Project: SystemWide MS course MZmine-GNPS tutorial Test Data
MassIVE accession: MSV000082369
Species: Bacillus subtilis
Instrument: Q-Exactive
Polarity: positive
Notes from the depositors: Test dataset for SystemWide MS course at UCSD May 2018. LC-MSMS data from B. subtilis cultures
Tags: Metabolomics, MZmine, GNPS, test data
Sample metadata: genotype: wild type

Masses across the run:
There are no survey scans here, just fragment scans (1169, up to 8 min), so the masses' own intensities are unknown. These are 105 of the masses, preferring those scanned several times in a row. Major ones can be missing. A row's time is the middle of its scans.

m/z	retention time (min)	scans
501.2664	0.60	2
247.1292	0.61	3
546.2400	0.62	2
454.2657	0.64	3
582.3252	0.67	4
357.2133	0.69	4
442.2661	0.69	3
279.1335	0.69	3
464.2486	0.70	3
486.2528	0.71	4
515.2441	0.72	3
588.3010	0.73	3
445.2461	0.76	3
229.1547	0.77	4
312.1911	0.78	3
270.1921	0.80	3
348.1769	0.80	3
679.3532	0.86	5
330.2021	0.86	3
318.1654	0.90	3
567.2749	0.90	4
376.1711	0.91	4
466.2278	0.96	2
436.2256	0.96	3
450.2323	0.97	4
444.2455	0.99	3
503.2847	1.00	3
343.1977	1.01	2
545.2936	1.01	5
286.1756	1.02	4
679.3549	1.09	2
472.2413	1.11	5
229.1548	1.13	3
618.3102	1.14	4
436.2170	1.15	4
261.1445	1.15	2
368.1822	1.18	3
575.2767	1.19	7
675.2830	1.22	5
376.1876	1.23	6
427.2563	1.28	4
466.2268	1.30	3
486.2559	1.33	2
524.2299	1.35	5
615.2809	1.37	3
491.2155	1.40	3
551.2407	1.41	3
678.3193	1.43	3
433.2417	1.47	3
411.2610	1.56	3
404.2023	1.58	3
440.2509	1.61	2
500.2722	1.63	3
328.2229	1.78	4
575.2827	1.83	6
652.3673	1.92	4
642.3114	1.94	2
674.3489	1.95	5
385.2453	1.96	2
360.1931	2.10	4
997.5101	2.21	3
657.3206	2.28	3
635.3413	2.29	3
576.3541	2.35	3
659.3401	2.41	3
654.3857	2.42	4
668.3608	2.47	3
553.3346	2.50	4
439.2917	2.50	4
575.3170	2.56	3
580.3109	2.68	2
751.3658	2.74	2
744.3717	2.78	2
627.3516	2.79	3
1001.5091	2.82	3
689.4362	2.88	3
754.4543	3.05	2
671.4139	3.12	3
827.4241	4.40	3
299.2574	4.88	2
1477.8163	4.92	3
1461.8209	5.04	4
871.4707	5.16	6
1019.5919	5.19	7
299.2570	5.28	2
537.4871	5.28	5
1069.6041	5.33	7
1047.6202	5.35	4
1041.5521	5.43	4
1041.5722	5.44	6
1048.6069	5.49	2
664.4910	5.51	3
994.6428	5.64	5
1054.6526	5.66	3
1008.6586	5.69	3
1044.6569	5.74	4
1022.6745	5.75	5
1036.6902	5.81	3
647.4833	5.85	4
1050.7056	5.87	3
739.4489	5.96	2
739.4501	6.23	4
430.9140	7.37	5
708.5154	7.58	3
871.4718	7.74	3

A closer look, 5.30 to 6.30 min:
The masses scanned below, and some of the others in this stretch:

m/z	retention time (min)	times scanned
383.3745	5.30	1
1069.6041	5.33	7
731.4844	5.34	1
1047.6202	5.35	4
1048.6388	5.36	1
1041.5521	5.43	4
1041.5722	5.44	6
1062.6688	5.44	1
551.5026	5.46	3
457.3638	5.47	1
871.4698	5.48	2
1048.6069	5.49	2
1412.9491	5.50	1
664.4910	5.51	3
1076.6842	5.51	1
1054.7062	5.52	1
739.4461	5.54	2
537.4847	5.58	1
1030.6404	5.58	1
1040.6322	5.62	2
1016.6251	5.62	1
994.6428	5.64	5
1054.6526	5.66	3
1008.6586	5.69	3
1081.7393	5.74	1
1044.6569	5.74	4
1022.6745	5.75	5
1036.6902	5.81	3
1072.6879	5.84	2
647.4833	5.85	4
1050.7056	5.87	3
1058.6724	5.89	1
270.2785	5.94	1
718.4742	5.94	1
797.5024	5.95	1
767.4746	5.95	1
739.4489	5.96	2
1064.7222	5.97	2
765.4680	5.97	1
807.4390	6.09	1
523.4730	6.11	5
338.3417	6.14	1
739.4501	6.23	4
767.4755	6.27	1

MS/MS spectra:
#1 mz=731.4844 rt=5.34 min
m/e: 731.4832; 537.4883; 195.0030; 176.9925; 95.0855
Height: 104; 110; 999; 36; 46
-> Likely formula C37H73O10P ([M+Na]+, ion C37H73NaO10P+). Confidence 0.98. Class: Glycerophospholipids.
Peak assignments:
- 731.4832: precursor
- 537.4883: C34H65O4+ (C3H8NaO6P lost)
- 195.0030: C3H9NaO6P+
- 95.0855: C7H11+

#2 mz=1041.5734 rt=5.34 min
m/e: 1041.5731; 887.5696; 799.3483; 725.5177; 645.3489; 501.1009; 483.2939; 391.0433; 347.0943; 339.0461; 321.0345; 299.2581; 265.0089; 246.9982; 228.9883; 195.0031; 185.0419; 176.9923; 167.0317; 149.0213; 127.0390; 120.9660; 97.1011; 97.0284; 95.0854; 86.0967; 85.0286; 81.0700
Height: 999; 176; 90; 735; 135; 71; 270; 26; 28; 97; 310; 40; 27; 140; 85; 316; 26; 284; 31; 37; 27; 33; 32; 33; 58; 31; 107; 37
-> By mass alone: 95.0854 C7H11+, 85.0286 C4H5O2+.

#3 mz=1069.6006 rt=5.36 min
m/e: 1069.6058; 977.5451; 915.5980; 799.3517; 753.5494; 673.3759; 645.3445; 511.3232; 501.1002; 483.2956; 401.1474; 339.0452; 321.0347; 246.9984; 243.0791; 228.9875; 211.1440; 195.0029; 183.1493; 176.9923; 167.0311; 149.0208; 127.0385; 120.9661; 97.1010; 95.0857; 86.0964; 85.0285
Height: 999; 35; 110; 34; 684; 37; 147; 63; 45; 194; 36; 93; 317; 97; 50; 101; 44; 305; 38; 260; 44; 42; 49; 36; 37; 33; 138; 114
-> By mass alone: 97.1010 C7H13+, 86.0964 C5H12N+, 85.0285 C4H5O2+. Commonly read as 86.0964 (leucine or isoleucine immonium), though other structures fit.

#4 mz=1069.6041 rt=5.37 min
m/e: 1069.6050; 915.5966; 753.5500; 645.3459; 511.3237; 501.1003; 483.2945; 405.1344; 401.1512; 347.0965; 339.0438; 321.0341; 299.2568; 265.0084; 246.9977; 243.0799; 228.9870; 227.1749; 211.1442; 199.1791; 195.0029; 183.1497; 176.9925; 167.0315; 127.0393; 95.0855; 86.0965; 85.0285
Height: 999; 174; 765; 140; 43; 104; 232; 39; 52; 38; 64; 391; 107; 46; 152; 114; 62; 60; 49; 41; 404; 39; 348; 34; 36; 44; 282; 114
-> By mass alone: 95.0855 C7H11+, 86.0965 C5H12N+, 85.0285 C4H5O2+. Commonly read as 86.0965 (leucine or isoleucine immonium), though other structures fit.

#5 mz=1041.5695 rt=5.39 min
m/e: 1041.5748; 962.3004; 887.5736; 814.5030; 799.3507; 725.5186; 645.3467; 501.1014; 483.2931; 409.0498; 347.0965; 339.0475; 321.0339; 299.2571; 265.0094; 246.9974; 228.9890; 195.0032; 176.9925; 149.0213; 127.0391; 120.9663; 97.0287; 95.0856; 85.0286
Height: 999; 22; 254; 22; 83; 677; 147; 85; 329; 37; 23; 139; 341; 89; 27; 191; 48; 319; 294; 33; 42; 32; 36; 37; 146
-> By mass alone: 127.0391 C6H7O3+, 97.0287 C5H5O2+, 95.0856 C7H11+, 85.0286 C4H5O2+.

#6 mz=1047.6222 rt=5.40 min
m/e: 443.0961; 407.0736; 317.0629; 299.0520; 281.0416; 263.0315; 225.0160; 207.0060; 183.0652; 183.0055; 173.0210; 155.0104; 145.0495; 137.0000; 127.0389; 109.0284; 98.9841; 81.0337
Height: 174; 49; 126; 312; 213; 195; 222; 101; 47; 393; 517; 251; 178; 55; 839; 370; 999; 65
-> Tentative composition C50H96O20P+. Confidence 0.70.
Peak assignments:
- 407.0736: C15H20O11P+
- 317.0629: C9H18O10P+
- 299.0520: C9H16O9P+
- 281.0416: C9H14O8P+
- 263.0315: C9H12O7P+
- 225.0160: C6H10O7P+
- 207.0060: C6H8O6P+
- 183.0652: C9H11O4+
- 183.0055: C4H8O6P+
- 173.0210: C3H10O6P+
- 155.0104: C3H8O5P+
- 145.0495: C6H9O4+
- 137.0000: C3H6O4P+
- 127.0389: C6H7O3+
- 109.0284: C6H5O2+
- 98.9841: H4O4P+
- 81.0337: C5H5O+

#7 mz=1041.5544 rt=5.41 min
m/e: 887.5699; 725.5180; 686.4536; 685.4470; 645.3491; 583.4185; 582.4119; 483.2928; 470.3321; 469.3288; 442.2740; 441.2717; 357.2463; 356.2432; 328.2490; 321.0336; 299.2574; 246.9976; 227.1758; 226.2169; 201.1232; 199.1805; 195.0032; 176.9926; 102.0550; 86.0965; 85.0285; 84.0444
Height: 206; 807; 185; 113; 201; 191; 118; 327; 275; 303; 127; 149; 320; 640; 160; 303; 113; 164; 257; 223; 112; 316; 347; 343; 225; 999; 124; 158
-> By mass alone: 102.0550 C4H8NO2+, 86.0965 C5H12N+, 85.0285 C4H5O2+, 84.0444 C4H6NO+. Commonly read as 86.0965 (leucine or isoleucine immonium), 84.0444 (glutamate or glutamine fragment), though other structures fit.

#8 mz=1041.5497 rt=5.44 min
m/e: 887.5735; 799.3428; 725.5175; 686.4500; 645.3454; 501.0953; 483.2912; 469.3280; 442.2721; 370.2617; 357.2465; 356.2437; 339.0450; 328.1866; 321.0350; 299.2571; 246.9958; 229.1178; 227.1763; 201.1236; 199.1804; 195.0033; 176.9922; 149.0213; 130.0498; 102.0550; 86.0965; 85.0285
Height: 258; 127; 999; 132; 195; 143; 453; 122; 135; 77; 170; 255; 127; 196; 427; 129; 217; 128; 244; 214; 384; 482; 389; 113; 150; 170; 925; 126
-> By mass alone: 130.0498 C5H8NO3+, 102.0550 C4H8NO2+, 86.0965 C5H12N+, 85.0285 C4H5O2+. Commonly read as 86.0965 (leucine or isoleucine immonium), though other structures fit.

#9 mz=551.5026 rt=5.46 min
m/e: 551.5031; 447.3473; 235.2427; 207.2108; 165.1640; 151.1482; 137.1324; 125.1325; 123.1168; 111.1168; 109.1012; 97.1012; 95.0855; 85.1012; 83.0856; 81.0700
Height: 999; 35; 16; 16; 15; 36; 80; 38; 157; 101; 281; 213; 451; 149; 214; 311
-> Tentative composition C35H67O4+. Confidence 0.70. Class: Glycerolipids.
Peak assignments:
- 551.5031: precursor
- 151.1482: C11H19+
- 137.1324: C10H17+
- 125.1325: C9H17+
- 123.1168: C9H15+
- 111.1168: C8H15+
- 109.1012: C8H13+
- 97.1012: C7H13+
- 95.0855: C7H11+
- 85.1012: C6H13+
- 83.0856: C6H11+
- 81.0700: C6H9+

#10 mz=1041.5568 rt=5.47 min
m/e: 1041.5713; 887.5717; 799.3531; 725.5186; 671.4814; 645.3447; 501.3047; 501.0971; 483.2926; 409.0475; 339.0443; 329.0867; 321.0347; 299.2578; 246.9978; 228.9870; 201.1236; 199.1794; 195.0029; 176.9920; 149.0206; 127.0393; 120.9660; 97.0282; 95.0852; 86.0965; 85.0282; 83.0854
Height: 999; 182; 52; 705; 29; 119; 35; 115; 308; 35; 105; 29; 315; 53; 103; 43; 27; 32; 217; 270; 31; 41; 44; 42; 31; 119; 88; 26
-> By mass alone: 127.0393 C6H7O3+, 97.0282 C5H5O2+, 86.0965 C5H12N+, 85.0282 C4H5O2+. Commonly read as 86.0965 (leucine or isoleucine immonium), though other structures fit.

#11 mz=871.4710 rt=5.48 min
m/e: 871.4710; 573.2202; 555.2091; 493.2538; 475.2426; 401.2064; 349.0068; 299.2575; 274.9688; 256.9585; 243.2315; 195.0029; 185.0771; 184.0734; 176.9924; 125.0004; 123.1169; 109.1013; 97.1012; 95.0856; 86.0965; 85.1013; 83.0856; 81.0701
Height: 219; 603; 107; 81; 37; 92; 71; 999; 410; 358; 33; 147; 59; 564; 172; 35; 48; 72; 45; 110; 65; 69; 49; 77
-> By mass alone: 109.1013 C8H13+, 95.0856 C7H11+, 86.0965 C5H12N+, 85.1013 C6H13+, 81.0701 C6H9+.

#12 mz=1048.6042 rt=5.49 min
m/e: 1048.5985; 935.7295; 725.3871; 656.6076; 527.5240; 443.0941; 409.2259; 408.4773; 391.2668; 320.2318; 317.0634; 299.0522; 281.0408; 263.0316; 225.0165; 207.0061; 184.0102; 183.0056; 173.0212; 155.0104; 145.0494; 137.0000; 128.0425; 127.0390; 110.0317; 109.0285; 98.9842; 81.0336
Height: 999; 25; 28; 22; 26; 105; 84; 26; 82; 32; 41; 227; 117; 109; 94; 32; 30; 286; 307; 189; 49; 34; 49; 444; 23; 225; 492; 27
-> By mass alone: 145.0494 C6H9O4+, 127.0390 C6H7O3+, 109.0285 C6H5O2+, 81.0336 C5H5O+.

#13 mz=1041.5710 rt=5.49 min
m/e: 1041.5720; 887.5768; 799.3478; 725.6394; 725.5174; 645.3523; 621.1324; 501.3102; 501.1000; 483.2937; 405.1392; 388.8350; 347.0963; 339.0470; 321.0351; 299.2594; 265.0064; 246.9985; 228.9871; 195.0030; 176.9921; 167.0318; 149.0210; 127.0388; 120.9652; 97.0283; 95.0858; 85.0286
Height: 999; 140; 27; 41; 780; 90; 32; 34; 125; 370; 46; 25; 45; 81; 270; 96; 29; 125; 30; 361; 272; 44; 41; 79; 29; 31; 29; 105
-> By mass alone: 127.0388 C6H7O3+, 85.0286 C4H5O2+.

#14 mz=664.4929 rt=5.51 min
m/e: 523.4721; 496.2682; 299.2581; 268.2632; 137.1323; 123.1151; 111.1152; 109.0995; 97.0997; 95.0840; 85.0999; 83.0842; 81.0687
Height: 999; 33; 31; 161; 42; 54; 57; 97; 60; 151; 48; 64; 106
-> PE 30:0, C35H70NO8P, [M+H]+; phosphatidylethanolamine by its class-specific fragments.
Peak assignments:
- 523.4721: C33H63O4+ (C2H8NO4P lost)
- 268.2632: C17H34NO+
- 137.1323: C10H17+

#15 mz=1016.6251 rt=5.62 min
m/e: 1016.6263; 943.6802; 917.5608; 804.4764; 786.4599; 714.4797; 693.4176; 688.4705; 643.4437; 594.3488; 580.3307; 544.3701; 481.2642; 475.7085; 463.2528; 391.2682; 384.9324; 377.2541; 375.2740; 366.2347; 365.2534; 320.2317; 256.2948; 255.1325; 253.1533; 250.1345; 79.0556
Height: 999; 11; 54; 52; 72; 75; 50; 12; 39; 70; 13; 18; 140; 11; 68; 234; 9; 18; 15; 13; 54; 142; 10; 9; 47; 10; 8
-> Likely formula C50H87N7O13 ([M+Na]+, ion C50H87N7NaO13+). Confidence 0.98. Class: Peptidomimetics.
Peak assignments:
- 1016.6263: precursor
- 917.5608: C47H77N6O12+
- 804.4764: C41H66N5O11+
- 366.2347: C14H32N5O6+
- 320.2317: C16H31N3NaO2+
- 250.1345: C16H16N3+
Possible structures for C50H87N7O13 [M+Na]+ (probability):
- 0.43 CC(C)CCCCCCCC1CC(=O)NC(CCC(=O)O)C(=O)NC(CC(C)C)C(=O)NC(CC(C)C)C(=O)NC(C(C)C)C(=O)NC(CC(=O)O)C(=O)NC(CC(C)C)C(=O)NC(C(C)C)C(=O)O1
- 0.06 CCC(C)CCCCCCC1CC(=O)NC(CCC(=O)O)C(=O)NC(CC(C)C)C(=O)NC(CC(C)C)C(=O)NC(C(C)C)C(=O)NC(CC(=O)O)C(=O)NC(CC(C)C)C(=O)NC(C(C)C)C(=O)O1
- 0.51 other

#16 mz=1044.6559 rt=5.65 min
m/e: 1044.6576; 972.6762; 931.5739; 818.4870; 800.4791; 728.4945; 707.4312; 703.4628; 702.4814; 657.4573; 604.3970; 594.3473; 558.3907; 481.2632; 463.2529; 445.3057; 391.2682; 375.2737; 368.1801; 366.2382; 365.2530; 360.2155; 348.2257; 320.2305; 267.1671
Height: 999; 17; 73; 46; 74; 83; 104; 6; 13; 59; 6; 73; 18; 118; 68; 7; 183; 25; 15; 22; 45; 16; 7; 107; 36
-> Surfactin B, C52H91N7O13, [M+Na]+, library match (level 2). SMILES CC(C)CCCCCCCCC1CC(=O)NC(CCC(=O)O)C(=O)NC(CC(C)C)C(=O)NC(CC(C)C)C(=O)NC(C(C)C)C(=O)NC(CC(=O)O)C(=O)NC(CC(C)C)C(=O)NC(CC(C)C)C(=O)O1 Branching and double-bond position are not determined by this spectrum.
Peak assignments:
- 1044.6576: precursor
- 348.2257: C17H31N3NaO3+
- 320.2305: C16H31N3NaO2+

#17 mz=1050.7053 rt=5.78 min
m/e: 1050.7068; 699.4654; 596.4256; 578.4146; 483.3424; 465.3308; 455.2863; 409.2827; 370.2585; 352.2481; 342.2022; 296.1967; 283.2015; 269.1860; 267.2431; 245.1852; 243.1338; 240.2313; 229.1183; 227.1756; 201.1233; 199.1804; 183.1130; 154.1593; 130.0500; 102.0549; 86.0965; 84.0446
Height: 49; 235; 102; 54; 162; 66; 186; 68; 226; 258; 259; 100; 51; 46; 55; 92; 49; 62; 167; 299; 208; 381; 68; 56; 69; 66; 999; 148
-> Likely formula C54H95N7O13 ([M+H]+, ion C54H96N7O13+). Confidence 0.98. Class: Peptidomimetics.
Peak assignments:
- 1050.7068: precursor
- 483.3424: C26H47N2O6+
- 370.2585: C20H36NO5+
- 352.2481: C20H34NO4+
- 342.2022: C16H28N3O5+
- 296.1967: C15H26N3O3+
- 283.2015: C15H27N2O3+
- 269.1860: C14H25N2O3+
- 267.2431: C16H31N2O+
- 245.1852: C12H25N2O3+
- 243.1338: C11H19N2O4+
- 229.1183: C10H17N2O4+
- 227.1756: C12H23N2O2+
- 201.1233: C9H17N2O3+
- 199.1804: C11H23N2O+
- 183.1130: C9H15N2O2+
- 154.1593: C10H20N+
- 130.0500: C5H8NO3+
- 102.0549: C4H8NO2+
- 86.0965: C5H12N+
- 84.0446: C4H6NO+
Possible structures for C54H95N7O13 [M+H]+ (probability):
- 0.19 CC(C)CCCCCCCCCC1CC(=O)NC(CCC(=O)O)C(=O)NC(CC(C)C)C(=O)NC(CC(C)C)C(=O)NC(CC(C)C)C(=O)NC(CC(=O)O)C(=O)NC(CC(C)C)C(=O)NC(CC(C)C)C(=O)O1 (in silico)
- 0.03 [Ile4,7]Surfactin, CCCCCCCCCCCCC1CC(=O)NC(CCC(=O)O)C(=O)NC(CC(C)C)C(=O)NC(CC(C)C)C(=O)NC(C(C)CC)C(=O)NC(CC(=O)O)C(=O)NC(CC(C)C)C(=O)NC(C(C)CC)C(=O)O1
- 0.78 other

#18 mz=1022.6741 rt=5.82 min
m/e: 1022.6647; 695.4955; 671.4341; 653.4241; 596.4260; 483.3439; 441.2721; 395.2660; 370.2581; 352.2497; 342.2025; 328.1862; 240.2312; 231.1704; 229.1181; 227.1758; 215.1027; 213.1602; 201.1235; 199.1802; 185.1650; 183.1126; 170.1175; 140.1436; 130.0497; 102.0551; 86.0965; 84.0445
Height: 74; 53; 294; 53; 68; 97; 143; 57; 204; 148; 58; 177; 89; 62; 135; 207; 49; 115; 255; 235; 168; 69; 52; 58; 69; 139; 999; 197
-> Elutes with scan 16, and together they fit one molecule, C52H91N7O13, as [M+Na]+ there and [M+H]+ here. The ion is then C52H92N7O13+.
Peak assignments:
- 1022.6647: precursor
- 395.2660: C20H35N4O4+
- 370.2581: C20H36NO5+
- 352.2497: C21H30N5+
- 342.2025: C16H28N3O5+
- 328.1862: C15H26N3O5+
- 231.1704: C11H23N2O3+
- 229.1181: C10H17N2O4+
- 227.1758: C12H23N2O2+
- 215.1027: C9H15N2O4+
- 213.1602: C11H21N2O2+
- 201.1235: C9H17N2O3+
- 199.1802: C11H23N2O+
- 185.1650: C10H21N2O+
- 183.1126: C9H15N2O2+
- 170.1175: C9H16NO2+
- 140.1436: C9H18N+
- 130.0497: C5H8NO3+
- 102.0551: C4H8NO2+
- 86.0965: C5H12N+
- 84.0445: C4H6NO+
Possible structures for C52H91N7O13 [M+H]+ (probability):
- 0.44 CC(C)CCCCCCCCCC1CC(=O)NC(CCC(=O)O)C(=O)NC(CC(C)C)C(=O)NC(CC(C)C)C(=O)NC(C(C)C)C(=O)NC(CC(=O)O)C(=O)NC(CC(C)C)C(=O)NC(C(C)C)C(=O)O1
- 0.12 CCC(C)CCCCCCCCC1CC(=O)NC(CCC(=O)O)C(=O)NC(CC(C)C)C(=O)NC(CC(C)C)C(=O)NC(C(C)C)C(=O)NC(CC(=O)O)C(=O)NC(CC(C)C)C(=O)NC(C(C)C)C(=O)O1
- 0.04 CCCCCCCCCCCCCC1OC(=O)C(CC(C)C)NC(=O)C(CC(C)C)NC(=O)C(CC(=O)O)NC(=O)C(C(C)C)NC(=O)C(CC(C)C)NC(=O)C(C(C)C)NC(=O)C(CCC(=O)O)NC1=O
- 0.40 other

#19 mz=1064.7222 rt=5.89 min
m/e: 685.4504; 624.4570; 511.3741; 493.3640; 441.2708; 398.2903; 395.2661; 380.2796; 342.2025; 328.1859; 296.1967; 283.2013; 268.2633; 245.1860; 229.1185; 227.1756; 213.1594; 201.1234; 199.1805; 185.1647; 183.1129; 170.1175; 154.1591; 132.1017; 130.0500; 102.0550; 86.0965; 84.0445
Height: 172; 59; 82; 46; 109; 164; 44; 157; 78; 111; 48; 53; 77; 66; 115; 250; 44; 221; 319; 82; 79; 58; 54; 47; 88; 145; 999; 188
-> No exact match. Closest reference: Surfactin B, CC(C)CCCCCCCCC1CC(=O)NC(CCC(=O)O)C(=O)NC(CC(C)C)C(=O)NC(CC(C)C)C(=O)NC(C(C)C)C(=O)NC(CC(=O)O)C(=O)NC(CC(C)C)C(=O)NC(CC(C)C)C(=O)O1 ([M+H]+ 1022.6748), shifted by +42.0470 (+C3H6). Likely C55H97N7O13, observed as [M+H]+. Likely change: C3H6 more (longer chain).
Peak assignments:
- 395.2661: C20H35N4O4+
- 380.2796: C22H38NO4+
- 342.2025: C16H28N3O5+
- 296.1967: C15H26N3O3+
- 283.2013: C15H27N2O3+
- 268.2633: C17H34NO+
- 245.1860: C12H25N2O3+
- 229.1185: C10H17N2O4+
- 227.1756: C12H23N2O2+
- 213.1594: C11H21N2O2+
- 201.1234: C9H17N2O3+
- 199.1805: C11H23N2O+
- 185.1647: C10H21N2O+
- 183.1129: C9H15N2O2+
- 170.1175: C9H16NO2+
- 154.1591: C10H20N+
- 132.1017: C6H14NO2+
- 130.0500: C5H8NO3+
- 102.0550: C4H8NO2+
- 86.0965: C5H12N+
- 84.0445: C4H6NO+

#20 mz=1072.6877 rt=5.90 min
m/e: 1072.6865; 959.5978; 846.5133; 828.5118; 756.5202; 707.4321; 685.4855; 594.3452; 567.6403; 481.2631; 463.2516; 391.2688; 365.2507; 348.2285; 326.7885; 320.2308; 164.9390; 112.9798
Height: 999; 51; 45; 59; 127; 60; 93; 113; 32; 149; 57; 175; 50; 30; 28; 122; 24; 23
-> Elutes with scan 17, and together they fit one molecule, C54H95N7O13, as [M+H]+ there and [M+Na]+ here. [M+Na]+ of C54H95N7O13: Surfactin D, CC(C)CCCCCCCCCCC1CC(=O)NC(CCC(=O)O)C(=O)NC(CC(C)C)C(=O)NC(CC(C)C)C(=O)NC(C(C)C)C(=O)NC(CC(=O)O)C(=O)NC(CC(C)C)C(=O)NC(CC(C)C)C(=O)O1, or an isomer much like it. Confidence 0.91.
Peak assignments:
- 1072.6865: precursor
- 959.5978: C51H83N4O13+
- 846.5133: C45H72N3O12+
- 365.2507: C14H33N6O5+
- 348.2285: C19H30N3O3+
- 320.2308: C16H31N3NaO2+
Possible structures for C54H95N7O13 [M+Na]+ (probability):
- 0.35 Surfactin D, CC(C)CCCCCCCCCCC1CC(=O)NC(CCC(=O)O)C(=O)NC(CC(C)C)C(=O)NC(CC(C)C)C(=O)NC(C(C)C)C(=O)NC(CC(=O)O)C(=O)NC(CC(C)C)C(=O)NC(CC(C)C)C(=O)O1
- 0.09 CCC(C)CCCCCCCCC1CC(=O)NC(CCC(=O)OC)C(=O)NC(CC(C)C)C(=O)NC(CC(C)C)C(=O)NC(C(C)C)C(=O)NC(CC(=O)O)C(=O)NC(CC(C)C)C(=O)NC(CC(C)C)C(=O)O1
- 0.07 CCCC1NC(=O)C(CCC(=O)O)NC(=O)CC(CCCCCCCCCCCC(C)C)OC(=O)C(C(C)C)NC(=O)C(CC(C)C)NC(=O)C(CC(=O)O)NC(=O)C(CC(C)C)NC(=O)C(CC(C)C)NC1=O
- 0.04 CCC(C)C1NC(=O)C(CC(C)C)NC(=O)C(CC(=O)O)NC(=O)C(C(C)C)NC(=O)C(CC(C)C)NC(=O)C(CC(C)C)NC(=O)C(CCC(=O)O)NC(=O)CC(CCCCCCCCCCC(C)C)OC1=O (in silico)
- 0.04 CCC(C)CCCCCCCCC1CC(=O)NC(CCC(=O)OC)C(=O)NC(CC(C)C)C(=O)NC(CC(C)C)C(=O)NC(C(C)C)C(=O)NC(CC(=O)O)C(=O)NC(CC(C)C)C(=O)NC(C(C)CC)C(=O)O1
- 0.41 other

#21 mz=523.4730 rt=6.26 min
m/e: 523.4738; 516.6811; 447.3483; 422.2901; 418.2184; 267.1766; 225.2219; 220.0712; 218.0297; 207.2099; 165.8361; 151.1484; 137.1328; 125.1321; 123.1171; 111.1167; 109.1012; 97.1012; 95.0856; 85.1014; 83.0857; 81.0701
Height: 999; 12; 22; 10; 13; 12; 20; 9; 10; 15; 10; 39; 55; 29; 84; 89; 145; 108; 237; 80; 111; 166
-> Tentative composition C33H63O4+. Confidence 0.66.
Peak assignments:
- 523.4738: precursor
- 225.2219: C15H29O+
- 207.2099: C15H27+
- 151.1484: C11H19+
- 137.1328: C10H17+
- 125.1321: C9H17+
- 123.1171: C9H15+
- 111.1167: C8H15+
- 109.1012: C8H13+
- 97.1012: C7H13+
- 95.0856: C7H11+
- 85.1014: C6H13+
- 83.0857: C6H11+
- 81.0701: C6H9+

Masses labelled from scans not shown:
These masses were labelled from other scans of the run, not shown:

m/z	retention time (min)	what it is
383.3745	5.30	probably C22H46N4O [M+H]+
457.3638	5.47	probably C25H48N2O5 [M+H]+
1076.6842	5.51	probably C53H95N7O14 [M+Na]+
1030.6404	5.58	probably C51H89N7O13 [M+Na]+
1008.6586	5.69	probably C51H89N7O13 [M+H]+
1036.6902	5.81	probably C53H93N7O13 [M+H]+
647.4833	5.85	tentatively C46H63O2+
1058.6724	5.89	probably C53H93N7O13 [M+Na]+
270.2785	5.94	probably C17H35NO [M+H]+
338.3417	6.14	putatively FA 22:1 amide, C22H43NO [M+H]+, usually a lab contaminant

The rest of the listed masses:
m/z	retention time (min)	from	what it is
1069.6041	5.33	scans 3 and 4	unknown
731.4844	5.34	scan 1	probably C37H73O10P [M+Na]+
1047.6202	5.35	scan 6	tentatively C50H96O20P+
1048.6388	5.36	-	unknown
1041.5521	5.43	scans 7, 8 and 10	unknown
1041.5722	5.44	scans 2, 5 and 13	unknown
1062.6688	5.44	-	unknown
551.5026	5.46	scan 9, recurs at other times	tentatively C35H67O4+ (perhaps background, or a peak's tail)
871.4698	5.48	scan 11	unknown
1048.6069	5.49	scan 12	unknown
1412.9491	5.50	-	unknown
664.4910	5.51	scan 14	PE 30:0, C35H70NO8P [M+H]+
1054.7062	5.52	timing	probably [M+H]+ of the molecule that gives 1076.6842 (C53H95N7O14)
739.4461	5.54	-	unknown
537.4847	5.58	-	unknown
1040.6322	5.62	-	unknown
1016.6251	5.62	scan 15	probably C50H87N7O13 [M+Na]+
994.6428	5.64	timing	probably [M+H]+ of the molecule that gives 1016.6251 (C50H87N7O13)
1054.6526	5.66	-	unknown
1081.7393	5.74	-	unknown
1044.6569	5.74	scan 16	putatively Surfactin B or an isomer, C52H91N7O13 [M+Na]+
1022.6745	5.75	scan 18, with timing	probably [M+H]+ of the molecule that gives 1044.6569 (putatively Surfactin B or an isomer)
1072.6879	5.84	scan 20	Surfactin D or an isomer, C54H95N7O13 [M+Na]+
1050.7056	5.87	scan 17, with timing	probably [M+H]+ of the molecule that gives 1072.6879 (Surfactin D or an isomer)
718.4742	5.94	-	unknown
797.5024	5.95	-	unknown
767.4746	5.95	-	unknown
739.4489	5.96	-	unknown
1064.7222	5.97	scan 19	probably C55H97N7O13 [M+H]+
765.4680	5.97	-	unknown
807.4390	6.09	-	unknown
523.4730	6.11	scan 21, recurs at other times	tentatively C33H63O4+ (perhaps background, or a peak's tail)
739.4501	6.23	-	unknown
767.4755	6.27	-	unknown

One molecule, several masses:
- At 5.51 min, 2 masses probably come from one molecule, C53H95N7O14: 1076.6842 [M+Na]+ and 1054.7062 [M+H]+.
- At 5.62 min, 2 masses probably come from one molecule, C50H87N7O13: 1016.6251 [M+Na]+ and 994.6428 [M+H]+.
- At 5.74 min, 2 masses probably come from one molecule, putatively Surfactin B or an isomer (C52H91N7O13): 1044.6569 [M+Na]+ and 1022.6745 [M+H]+.
- At 5.84 min, 2 masses probably come from one molecule, Surfactin D or an isomer (C54H95N7O13): 1072.6879 [M+Na]+ and 1050.7056 [M+H]+.